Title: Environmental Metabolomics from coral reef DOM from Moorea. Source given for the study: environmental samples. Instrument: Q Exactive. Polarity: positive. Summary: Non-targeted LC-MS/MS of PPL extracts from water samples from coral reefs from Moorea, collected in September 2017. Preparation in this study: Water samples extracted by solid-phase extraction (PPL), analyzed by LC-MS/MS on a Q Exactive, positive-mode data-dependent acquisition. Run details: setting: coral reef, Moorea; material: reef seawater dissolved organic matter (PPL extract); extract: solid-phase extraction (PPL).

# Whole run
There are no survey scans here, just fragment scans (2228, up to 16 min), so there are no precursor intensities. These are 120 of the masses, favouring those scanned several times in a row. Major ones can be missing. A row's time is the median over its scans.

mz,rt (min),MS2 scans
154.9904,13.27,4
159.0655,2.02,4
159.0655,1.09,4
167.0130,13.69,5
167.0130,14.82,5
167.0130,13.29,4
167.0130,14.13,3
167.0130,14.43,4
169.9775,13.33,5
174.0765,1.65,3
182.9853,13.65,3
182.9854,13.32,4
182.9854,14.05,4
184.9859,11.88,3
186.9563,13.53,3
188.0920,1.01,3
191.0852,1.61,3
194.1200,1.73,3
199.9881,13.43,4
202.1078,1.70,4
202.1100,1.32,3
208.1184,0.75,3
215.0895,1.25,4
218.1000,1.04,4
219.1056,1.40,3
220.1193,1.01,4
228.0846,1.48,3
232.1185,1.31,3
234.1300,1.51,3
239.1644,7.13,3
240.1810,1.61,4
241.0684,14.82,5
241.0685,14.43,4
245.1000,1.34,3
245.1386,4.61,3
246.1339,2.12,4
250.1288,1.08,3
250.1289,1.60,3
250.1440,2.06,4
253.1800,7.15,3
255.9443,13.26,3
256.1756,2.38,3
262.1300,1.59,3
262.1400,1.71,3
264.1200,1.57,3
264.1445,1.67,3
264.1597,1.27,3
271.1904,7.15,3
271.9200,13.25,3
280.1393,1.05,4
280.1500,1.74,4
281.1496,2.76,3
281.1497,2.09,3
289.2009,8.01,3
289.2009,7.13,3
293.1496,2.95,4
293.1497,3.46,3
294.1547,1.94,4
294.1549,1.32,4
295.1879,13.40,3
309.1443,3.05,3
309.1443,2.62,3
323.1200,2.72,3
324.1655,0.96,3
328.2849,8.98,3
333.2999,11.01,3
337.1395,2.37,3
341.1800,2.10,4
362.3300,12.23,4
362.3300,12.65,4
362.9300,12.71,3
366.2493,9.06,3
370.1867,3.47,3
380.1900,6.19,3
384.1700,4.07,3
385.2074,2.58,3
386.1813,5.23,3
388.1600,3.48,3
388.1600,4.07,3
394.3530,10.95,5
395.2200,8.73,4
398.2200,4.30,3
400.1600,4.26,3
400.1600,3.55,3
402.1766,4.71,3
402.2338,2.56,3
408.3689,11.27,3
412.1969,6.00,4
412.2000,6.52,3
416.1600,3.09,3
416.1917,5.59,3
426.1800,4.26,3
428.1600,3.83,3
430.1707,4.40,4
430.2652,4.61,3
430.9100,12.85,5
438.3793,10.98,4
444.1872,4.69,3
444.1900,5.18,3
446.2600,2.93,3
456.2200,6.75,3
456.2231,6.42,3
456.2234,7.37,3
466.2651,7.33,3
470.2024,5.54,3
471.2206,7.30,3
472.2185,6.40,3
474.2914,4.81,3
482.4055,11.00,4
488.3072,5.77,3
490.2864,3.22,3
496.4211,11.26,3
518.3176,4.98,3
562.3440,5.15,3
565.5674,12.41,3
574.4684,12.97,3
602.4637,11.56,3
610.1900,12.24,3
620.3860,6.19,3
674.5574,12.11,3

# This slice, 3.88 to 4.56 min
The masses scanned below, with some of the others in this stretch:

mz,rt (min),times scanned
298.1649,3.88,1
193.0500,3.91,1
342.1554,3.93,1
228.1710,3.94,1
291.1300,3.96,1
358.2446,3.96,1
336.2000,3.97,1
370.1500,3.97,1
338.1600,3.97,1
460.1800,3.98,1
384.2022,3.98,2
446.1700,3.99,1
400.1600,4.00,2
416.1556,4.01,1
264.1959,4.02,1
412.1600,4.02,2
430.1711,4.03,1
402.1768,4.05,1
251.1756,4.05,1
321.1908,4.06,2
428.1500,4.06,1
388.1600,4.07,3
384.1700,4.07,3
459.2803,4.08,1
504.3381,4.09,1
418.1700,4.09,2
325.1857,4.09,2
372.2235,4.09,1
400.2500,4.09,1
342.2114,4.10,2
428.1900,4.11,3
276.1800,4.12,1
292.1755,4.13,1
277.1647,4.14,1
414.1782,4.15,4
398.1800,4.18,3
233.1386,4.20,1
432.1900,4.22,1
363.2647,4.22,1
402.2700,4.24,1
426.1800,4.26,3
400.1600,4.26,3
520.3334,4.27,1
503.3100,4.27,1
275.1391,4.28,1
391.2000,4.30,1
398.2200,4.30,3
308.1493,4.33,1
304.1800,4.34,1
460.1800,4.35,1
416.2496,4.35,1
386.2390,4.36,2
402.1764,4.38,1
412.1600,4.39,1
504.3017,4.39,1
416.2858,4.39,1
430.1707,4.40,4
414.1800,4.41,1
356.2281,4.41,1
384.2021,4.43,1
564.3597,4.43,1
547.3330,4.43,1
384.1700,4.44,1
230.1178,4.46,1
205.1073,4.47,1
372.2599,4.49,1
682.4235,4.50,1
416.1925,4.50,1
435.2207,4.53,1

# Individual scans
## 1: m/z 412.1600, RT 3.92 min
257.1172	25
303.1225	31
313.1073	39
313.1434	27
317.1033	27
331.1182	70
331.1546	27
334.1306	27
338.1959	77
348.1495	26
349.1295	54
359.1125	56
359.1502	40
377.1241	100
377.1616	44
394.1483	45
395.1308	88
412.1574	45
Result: Composition C19H26NO9+; not identified further. Confidence 0.99.
Peak assignments:
  412.1574 precursor
  377.1241 C19H21O8+
  359.1125 C19H19O7+
  349.1295 C18H21O7+
  331.1182 C18H19O6+
  317.1033 C17H17O6+
  313.1073 C18H17O5+
  303.1225 C17H19O5+
  257.1172 C16H17O3+

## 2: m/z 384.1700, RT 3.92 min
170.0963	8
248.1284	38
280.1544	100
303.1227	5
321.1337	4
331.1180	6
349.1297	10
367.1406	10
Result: Probably not a sample metabolite as such: calcium adduct ion, CaC17H30NO6+. Confidence 0.63.

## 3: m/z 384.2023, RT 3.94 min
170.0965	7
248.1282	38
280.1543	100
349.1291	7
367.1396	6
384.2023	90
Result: Tentative composition C19H30NO7+. This spectrum alone may not be enough to confirm it. Confidence 0.63.
Peak assignments:
  384.2023 precursor
  280.1543 C15H22NO4+
  248.1282 C14H18NO3+
  170.0965 C12H12N+

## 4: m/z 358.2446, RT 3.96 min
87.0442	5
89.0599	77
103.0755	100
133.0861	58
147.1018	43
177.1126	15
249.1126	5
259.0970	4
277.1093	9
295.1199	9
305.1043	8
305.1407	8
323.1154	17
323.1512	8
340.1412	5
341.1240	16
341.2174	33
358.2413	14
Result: Tentatively COCCOCCOCCOCCOCCOCCOCCO or a related isomer (C15H32O8, [M+NH4]+). Confidence 0.51.
Peak assignments:
  358.2413 precursor
  341.2174 C15H33O8+
  177.1126 C8H17O4+
  147.1018 C7H15O3+
  133.0861 C6H13O3+
  103.0755 C5H11O2+
  89.0599 C4H9O2+
  87.0442 C4H7O2+
Chance of each structure for C15H32O8 [M+NH4]+:
  COCCOCCOCCOCCOCCOCCOCCO (40%)
  other (60%)

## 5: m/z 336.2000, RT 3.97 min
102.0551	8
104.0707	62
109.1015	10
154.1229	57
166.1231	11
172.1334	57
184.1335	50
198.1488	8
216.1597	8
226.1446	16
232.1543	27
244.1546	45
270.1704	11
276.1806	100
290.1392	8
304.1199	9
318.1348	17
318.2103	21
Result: Small ions: 172.1334 C9H18NO2+, 166.1231 C10H16NO+, 154.1229 C9H16NO+, 109.1015 C8H13+, 104.0707 C4H10NO2+, 102.0551 C4H8NO2+. Formula: undetermined. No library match.

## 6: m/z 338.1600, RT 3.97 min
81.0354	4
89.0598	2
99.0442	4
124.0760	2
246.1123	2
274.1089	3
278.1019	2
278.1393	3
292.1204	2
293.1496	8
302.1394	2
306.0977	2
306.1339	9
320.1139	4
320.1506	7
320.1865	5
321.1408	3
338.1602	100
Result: Composition C17H24NO6+; not identified further. Confidence 0.96.
Peak assignments:
  338.1602 precursor
  320.1506 C17H22NO5+
  306.1339 C16H20NO5+
  302.1394 C17H20NO4+
  278.1393 C15H20NO4+
  278.1019 C14H16NO5+
  246.1123 C14H16NO3+
  124.0760 C7H10NO+
  99.0442 C5H7O2+
  89.0598 C4H9O2+
Chance of each structure for C17H23NO6 [M+H]+:
  COC(=O)C1=C(C)NC2(C)C(C(=O)OC)CC1C2(C(C)=O)C(C)=O (20%)
  other (80%)

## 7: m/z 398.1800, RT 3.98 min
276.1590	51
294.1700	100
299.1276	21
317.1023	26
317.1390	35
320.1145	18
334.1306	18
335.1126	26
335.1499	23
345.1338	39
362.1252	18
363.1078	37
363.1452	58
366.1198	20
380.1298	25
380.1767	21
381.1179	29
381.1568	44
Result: Formula candidates: C19H28NO8+, score 0.33. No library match.

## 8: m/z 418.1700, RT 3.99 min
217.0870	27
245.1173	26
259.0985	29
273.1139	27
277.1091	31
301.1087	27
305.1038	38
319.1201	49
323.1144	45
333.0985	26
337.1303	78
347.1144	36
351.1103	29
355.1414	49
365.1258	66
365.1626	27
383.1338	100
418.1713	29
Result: Tentative composition C18H28NO10+. This ion alone may not settle the call.

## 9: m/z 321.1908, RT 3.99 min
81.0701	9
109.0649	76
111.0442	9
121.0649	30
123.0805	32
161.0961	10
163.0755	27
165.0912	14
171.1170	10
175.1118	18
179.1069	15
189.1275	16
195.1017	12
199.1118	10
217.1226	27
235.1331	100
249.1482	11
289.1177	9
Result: Formula candidates: C15H29O7+, score 0.66. The first would be C15H28O7 as [M+H]+. Under C15H29O7+: assigned ions: 249.1482 C15H21O3+, 235.1331 C14H19O3+, 217.1226 C14H17O2+, 189.1275 C13H17O+, 175.1118 C12H15O+, 171.1170 C13H15+, 165.0912 C10H13O2+, 163.0755 C10H11O2+, 161.0961 C11H13O+, 123.0805 C8H11O+, 121.0649 C8H9O+, 111.0442 C6H7O2+, 109.0649 C7H9O+, 81.0701 C6H9+. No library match.

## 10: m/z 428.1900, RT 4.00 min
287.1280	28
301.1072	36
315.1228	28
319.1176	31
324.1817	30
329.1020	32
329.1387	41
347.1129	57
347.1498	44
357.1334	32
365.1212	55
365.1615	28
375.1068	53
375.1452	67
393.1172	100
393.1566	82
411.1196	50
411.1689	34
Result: Composition C20H30NO9+; not identified further. Confidence 0.99.
Peak assignments:
  375.1452 C20H23O7+
  357.1334 C20H21O6+
  347.1498 C19H23O6+
  347.1129 C18H19O7+
  329.1387 C19H21O5+
  329.1020 C18H17O6+
  324.1817 C17H26NO5+
  319.1176 C17H19O6+
  315.1228 C18H19O5+
  301.1072 C17H17O5+
  287.1280 C17H19O4+

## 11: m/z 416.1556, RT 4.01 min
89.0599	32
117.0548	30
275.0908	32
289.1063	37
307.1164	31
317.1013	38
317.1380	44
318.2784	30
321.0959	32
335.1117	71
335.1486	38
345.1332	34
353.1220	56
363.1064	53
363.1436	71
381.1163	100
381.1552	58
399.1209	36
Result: Likely formula C18H22O10 ([M+NH4]+, ion C18H26NO10+).

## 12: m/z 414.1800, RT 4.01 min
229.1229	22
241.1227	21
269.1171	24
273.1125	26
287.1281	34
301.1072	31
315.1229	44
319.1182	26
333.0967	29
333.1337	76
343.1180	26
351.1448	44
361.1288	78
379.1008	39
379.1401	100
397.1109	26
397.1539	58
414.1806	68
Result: Reads as metal adduct ion. Confidence 0.74.

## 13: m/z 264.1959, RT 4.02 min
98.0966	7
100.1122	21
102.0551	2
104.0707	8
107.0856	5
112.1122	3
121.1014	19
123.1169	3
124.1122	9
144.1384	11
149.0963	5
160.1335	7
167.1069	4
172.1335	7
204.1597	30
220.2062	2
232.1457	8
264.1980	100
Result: Small ions: 172.1335 C9H18NO2+, 160.1335 C8H18NO2+, 149.0963 C10H13O+, 144.1384 C8H18NO+, 124.1122 C8H14N+, 123.1169 C9H15+, 121.1014 C9H13+, 112.1122 C7H14N+, 107.0856 C8H11+, 104.0707 C4H10NO2+, 102.0551 C4H8NO2+, 100.1122 C6H14N+, 98.0966 C6H12N+. Formula: undetermined. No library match.

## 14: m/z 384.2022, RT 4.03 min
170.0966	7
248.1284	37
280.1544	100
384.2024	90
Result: Formula candidates: C19H30NO7+, score 0.86. Under C19H30NO7+: fragments: 280.1544 C15H22NO4+, 248.1284 C14H18NO3+, 170.0966 C12H12N+. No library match.

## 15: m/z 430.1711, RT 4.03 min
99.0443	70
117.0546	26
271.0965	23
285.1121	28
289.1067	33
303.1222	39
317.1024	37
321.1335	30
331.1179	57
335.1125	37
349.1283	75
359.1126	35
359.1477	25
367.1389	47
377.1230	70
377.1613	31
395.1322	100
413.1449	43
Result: Likely formula C19H24O10 ([M+NH4]+, ion C19H28NO10+). Confidence 0.96.
Peak assignments:
  413.1449 C19H25O10+
  377.1230 C19H21O8+
  367.1389 C18H23O8+
  359.1126 C19H19O7+
  349.1283 C18H21O7+
  335.1125 C17H19O7+
  331.1179 C18H19O6+
  321.1335 C17H21O6+
  317.1024 C17H17O6+
  303.1222 C17H19O5+
  289.1067 C16H17O5+
  285.1121 C17H17O4+
  271.0965 C16H15O4+
  117.0546 C5H9O3+
  99.0443 C5H7O2+

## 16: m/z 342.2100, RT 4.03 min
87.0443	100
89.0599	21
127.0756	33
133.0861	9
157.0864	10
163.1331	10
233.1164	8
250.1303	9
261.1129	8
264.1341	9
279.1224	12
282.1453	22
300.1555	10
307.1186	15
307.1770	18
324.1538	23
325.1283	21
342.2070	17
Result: Small ions: 163.1331 C8H19O3+, 157.0864 C8H13O3+, 133.0861 C6H13O3+, 127.0756 C7H11O2+, 89.0599 C4H9O2+, 87.0443 C4H7O2+. Formula candidates: C18H32NO3S+, score 0.28. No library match.

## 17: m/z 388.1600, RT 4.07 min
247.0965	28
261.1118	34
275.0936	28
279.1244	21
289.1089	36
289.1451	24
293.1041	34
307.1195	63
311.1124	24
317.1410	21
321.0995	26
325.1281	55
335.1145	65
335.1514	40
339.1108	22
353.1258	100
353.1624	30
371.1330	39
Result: Composition C17H26NO9+; not identified further. This scan alone may not settle the call.

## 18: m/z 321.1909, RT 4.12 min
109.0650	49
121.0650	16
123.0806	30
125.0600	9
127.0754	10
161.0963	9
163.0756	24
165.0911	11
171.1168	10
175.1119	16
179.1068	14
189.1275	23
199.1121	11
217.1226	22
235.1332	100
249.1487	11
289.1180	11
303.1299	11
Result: Formula candidates: C15H29O7+, score 0.53. The first would be C15H28O7 as [M+H]+. Under C15H29O7+: fragments: 249.1487 C15H21O3+, 235.1332 C14H19O3+, 217.1226 C14H17O2+, 189.1275 C13H17O+, 175.1119 C12H15O+, 171.1168 C13H15+, 165.0911 C10H13O2+, 163.0756 C10H11O2+, 161.0963 C11H13O+, 127.0754 C7H11O2+, 125.0600 C7H9O2+, 123.0806 C8H11O+, 121.0650 C8H9O+, 109.0650 C7H9O+. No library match.

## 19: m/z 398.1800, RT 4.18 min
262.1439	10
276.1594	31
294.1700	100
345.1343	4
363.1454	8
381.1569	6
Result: Tentative composition C19H28NO8+. This scan alone may not settle the call. Confidence 0.65.
Peak assignments:
  363.1454 C19H23O7+
  345.1343 C19H21O6+
  294.1700 C16H24NO4+
  276.1594 C16H22NO3+
  262.1439 C15H20NO3+

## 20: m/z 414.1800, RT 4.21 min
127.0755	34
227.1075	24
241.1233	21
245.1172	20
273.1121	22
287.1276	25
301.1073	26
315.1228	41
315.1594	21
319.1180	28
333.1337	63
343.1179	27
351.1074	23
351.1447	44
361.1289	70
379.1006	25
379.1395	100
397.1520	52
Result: Reads as metal adduct ion. Confidence 0.74.

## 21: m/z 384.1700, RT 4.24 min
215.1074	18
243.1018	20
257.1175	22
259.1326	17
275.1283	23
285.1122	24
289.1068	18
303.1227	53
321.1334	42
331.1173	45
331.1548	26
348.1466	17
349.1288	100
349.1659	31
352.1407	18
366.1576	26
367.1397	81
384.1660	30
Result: Reads as metal adduct ion. Confidence 0.78.

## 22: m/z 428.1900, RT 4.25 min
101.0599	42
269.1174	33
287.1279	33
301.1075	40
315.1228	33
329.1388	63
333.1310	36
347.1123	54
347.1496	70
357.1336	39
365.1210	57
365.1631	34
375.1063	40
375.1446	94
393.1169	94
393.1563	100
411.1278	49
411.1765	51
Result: Likely formula C20H26O9 ([M+NH4]+, ion C20H30NO9+). Confidence 0.93.
Peak assignments:
  375.1446 C20H23O7+
  357.1336 C20H21O6+
  347.1496 C19H23O6+
  347.1123 C18H19O7+
  329.1388 C19H21O5+
  315.1228 C18H19O5+
  301.1075 C17H17O5+
  287.1279 C17H19O4+
  269.1174 C17H17O3+
  101.0599 C5H9O2+

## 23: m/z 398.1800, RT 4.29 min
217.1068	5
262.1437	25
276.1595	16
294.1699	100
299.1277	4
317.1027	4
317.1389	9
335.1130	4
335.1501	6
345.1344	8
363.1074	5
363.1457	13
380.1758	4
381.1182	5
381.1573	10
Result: Tentative composition C19H28NO8+. This scan alone may not settle the call. Confidence 0.59.
Peak assignments:
  345.1344 C19H21O6+
  335.1501 C18H23O6+
  335.1130 C17H19O7+
  317.1389 C18H21O5+
  317.1027 C17H17O6+
  299.1277 C18H19O4+
  294.1699 C16H24NO4+
  276.1595 C16H22NO3+
  262.1437 C15H20NO3+
  217.1068 C10H17O5+

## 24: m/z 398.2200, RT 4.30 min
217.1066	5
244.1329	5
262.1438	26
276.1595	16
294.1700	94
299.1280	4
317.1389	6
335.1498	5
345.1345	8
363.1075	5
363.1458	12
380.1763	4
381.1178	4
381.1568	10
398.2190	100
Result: Likely formula C20H31NO7 ([M+H]+, ion C20H32NO7+). Confidence 0.87.
Peak assignments:
  398.2190 precursor
  335.1498 C18H23O6+
  317.1389 C18H21O5+
  299.1280 C18H19O4+
  294.1700 C16H24NO4+
  276.1595 C16H22NO3+
  262.1438 C15H20NO3+
  217.1066 C10H17O5+

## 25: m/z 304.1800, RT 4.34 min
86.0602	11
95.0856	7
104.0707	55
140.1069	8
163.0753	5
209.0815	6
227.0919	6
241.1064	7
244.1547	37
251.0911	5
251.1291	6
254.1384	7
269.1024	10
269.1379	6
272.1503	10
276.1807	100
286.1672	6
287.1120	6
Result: Small ions: 140.1069 C8H14NO+, 104.0707 C4H10NO2+, 95.0856 C7H11+, 86.0602 C4H8NO+. Formula: undetermined. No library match.

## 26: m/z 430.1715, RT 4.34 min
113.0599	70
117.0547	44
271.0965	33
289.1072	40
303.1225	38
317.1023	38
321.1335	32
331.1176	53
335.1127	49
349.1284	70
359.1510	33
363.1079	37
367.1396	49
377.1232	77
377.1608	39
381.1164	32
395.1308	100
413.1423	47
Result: Likely formula C19H24O10 ([M+NH4]+, ion C19H28NO10+). Confidence 0.97.
Peak assignments:
  377.1232 C19H21O8+
  367.1396 C18H23O8+
  363.1079 C18H19O8+
  349.1284 C18H21O7+
  335.1127 C17H19O7+
  331.1176 C18H19O6+
  321.1335 C17H21O6+
  317.1023 C17H17O6+
  303.1225 C17H19O5+
  289.1072 C16H17O5+
  271.0965 C16H15O4+
  117.0547 C5H9O3+
  113.0599 C6H9O2+

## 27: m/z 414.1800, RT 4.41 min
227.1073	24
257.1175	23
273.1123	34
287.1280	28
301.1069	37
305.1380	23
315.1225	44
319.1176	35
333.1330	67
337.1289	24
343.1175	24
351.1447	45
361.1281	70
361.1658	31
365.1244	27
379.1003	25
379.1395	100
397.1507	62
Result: Reads as metal adduct ion. Confidence 0.74.

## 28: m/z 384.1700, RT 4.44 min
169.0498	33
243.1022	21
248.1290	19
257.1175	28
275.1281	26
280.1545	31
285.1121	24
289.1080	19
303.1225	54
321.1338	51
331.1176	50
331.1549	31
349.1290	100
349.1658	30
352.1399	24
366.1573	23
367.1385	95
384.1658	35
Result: Reads as metal adduct ion. Confidence 0.78.

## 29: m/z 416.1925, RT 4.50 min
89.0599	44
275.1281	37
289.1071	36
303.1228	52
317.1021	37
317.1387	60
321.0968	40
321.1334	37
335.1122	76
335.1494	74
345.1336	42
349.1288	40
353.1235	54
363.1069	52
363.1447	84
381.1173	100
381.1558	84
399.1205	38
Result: Likely formula C19H26O9 ([M+NH4]+, ion C19H30NO9+). Confidence 0.98.
Peak assignments:
  381.1558 C19H25O8+
  363.1447 C19H23O7+
  353.1235 C17H21O8+
  349.1288 C18H21O7+
  345.1336 C19H21O6+
  335.1494 C18H23O6+
  335.1122 C17H19O7+
  321.1334 C17H21O6+
  321.0968 C16H17O7+
  317.1387 C18H21O5+
  317.1021 C17H17O6+
  303.1228 C17H19O5+
  289.1071 C16H17O5+
  275.1281 C16H19O4+
  89.0599 C4H9O2+

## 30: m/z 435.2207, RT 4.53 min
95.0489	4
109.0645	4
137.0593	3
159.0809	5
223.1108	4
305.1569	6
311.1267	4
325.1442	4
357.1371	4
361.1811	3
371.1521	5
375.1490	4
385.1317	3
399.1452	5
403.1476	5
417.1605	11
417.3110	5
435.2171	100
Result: Small ions: 95.0489 C6H7O+. Formula: undetermined. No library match.

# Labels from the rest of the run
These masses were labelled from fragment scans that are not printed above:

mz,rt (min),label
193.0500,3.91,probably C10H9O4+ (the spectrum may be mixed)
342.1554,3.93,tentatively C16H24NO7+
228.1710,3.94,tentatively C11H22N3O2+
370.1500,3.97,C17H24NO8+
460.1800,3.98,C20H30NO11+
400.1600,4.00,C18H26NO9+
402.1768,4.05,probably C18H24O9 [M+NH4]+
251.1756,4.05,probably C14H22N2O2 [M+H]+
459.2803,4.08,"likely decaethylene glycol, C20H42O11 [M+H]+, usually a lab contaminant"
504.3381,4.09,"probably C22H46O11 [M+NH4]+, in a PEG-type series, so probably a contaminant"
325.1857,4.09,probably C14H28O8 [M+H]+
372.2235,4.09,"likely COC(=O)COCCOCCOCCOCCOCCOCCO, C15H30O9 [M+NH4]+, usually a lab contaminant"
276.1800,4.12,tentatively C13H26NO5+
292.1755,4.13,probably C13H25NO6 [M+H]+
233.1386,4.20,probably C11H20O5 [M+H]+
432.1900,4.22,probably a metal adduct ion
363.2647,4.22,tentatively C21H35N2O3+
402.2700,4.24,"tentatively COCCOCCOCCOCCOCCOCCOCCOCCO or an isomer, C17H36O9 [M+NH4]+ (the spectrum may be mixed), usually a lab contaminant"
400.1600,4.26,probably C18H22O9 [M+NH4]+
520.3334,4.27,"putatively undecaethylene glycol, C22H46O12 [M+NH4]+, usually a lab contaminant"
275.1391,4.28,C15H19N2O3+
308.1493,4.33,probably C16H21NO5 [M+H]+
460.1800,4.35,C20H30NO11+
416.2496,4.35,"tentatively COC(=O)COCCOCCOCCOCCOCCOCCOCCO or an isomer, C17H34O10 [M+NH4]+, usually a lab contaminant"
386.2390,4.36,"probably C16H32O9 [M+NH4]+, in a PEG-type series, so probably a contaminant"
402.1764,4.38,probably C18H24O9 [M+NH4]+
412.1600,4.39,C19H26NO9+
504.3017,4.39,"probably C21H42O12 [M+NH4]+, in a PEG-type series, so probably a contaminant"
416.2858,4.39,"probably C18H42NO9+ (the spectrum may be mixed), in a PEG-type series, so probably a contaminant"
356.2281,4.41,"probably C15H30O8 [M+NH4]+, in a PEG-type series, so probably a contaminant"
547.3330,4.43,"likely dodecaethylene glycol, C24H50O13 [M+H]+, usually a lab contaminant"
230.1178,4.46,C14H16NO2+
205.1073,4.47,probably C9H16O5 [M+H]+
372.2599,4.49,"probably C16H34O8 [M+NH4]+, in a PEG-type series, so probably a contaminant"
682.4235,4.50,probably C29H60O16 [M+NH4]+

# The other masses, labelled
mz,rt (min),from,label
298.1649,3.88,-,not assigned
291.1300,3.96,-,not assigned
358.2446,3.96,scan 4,"tentatively COCCOCCOCCOCCOCCOCCOCCO or an isomer, C15H32O8 [M+NH4]+, usually a lab contaminant"
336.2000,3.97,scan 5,not assigned
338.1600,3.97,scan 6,C17H24NO6+
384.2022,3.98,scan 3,tentatively C19H30NO7+
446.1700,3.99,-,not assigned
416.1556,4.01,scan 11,probably C18H22O10 [M+NH4]+
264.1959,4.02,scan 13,not assigned
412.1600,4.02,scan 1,C19H26NO9+
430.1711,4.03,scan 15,probably C19H24O10 [M+NH4]+
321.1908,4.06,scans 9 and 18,not assigned
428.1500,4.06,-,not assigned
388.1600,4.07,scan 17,probably C17H26NO9+
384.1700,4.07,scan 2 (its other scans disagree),probably a calcium adduct ion
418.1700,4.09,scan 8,tentatively C18H28NO10+
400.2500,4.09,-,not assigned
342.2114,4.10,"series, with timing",probably [M+NH4]+ of the molecule that gives 325.1857 (C14H28O8)
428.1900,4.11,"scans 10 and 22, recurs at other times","probably C20H26O9 [M+NH4]+ (perhaps background, or a peak's tail)"
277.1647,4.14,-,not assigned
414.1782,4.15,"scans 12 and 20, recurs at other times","probably a metal adduct ion (perhaps background, or a peak's tail)"
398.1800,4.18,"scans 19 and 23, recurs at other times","tentatively C19H28NO8+ (perhaps background, or a peak's tail)"
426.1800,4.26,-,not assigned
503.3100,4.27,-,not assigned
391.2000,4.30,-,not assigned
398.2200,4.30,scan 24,probably C20H31NO7 [M+H]+
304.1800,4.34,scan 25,not assigned
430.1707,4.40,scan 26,probably C19H24O10 [M+NH4]+
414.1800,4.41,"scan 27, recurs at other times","probably a metal adduct ion (perhaps background, or a peak's tail)"
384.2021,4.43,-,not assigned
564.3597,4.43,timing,"probably [M+NH4]+ of the molecule that gives 547.3330 (likely dodecaethylene glycol), usually a lab contaminant"
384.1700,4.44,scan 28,probably a metal adduct ion
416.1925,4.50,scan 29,probably C19H26O9 [M+NH4]+
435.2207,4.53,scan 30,not assigned

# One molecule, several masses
- At 4.09 min, 2 masses probably come from one molecule, C14H28O8: 325.1857 [M+H]+ and 342.2114 [M+NH4]+.
- At 4.43 min, 2 masses probably come from one molecule, likely dodecaethylene glycol (C24H50O13), usually a lab contaminant: 547.3330 [M+H]+ and 564.3597 [M+NH4]+.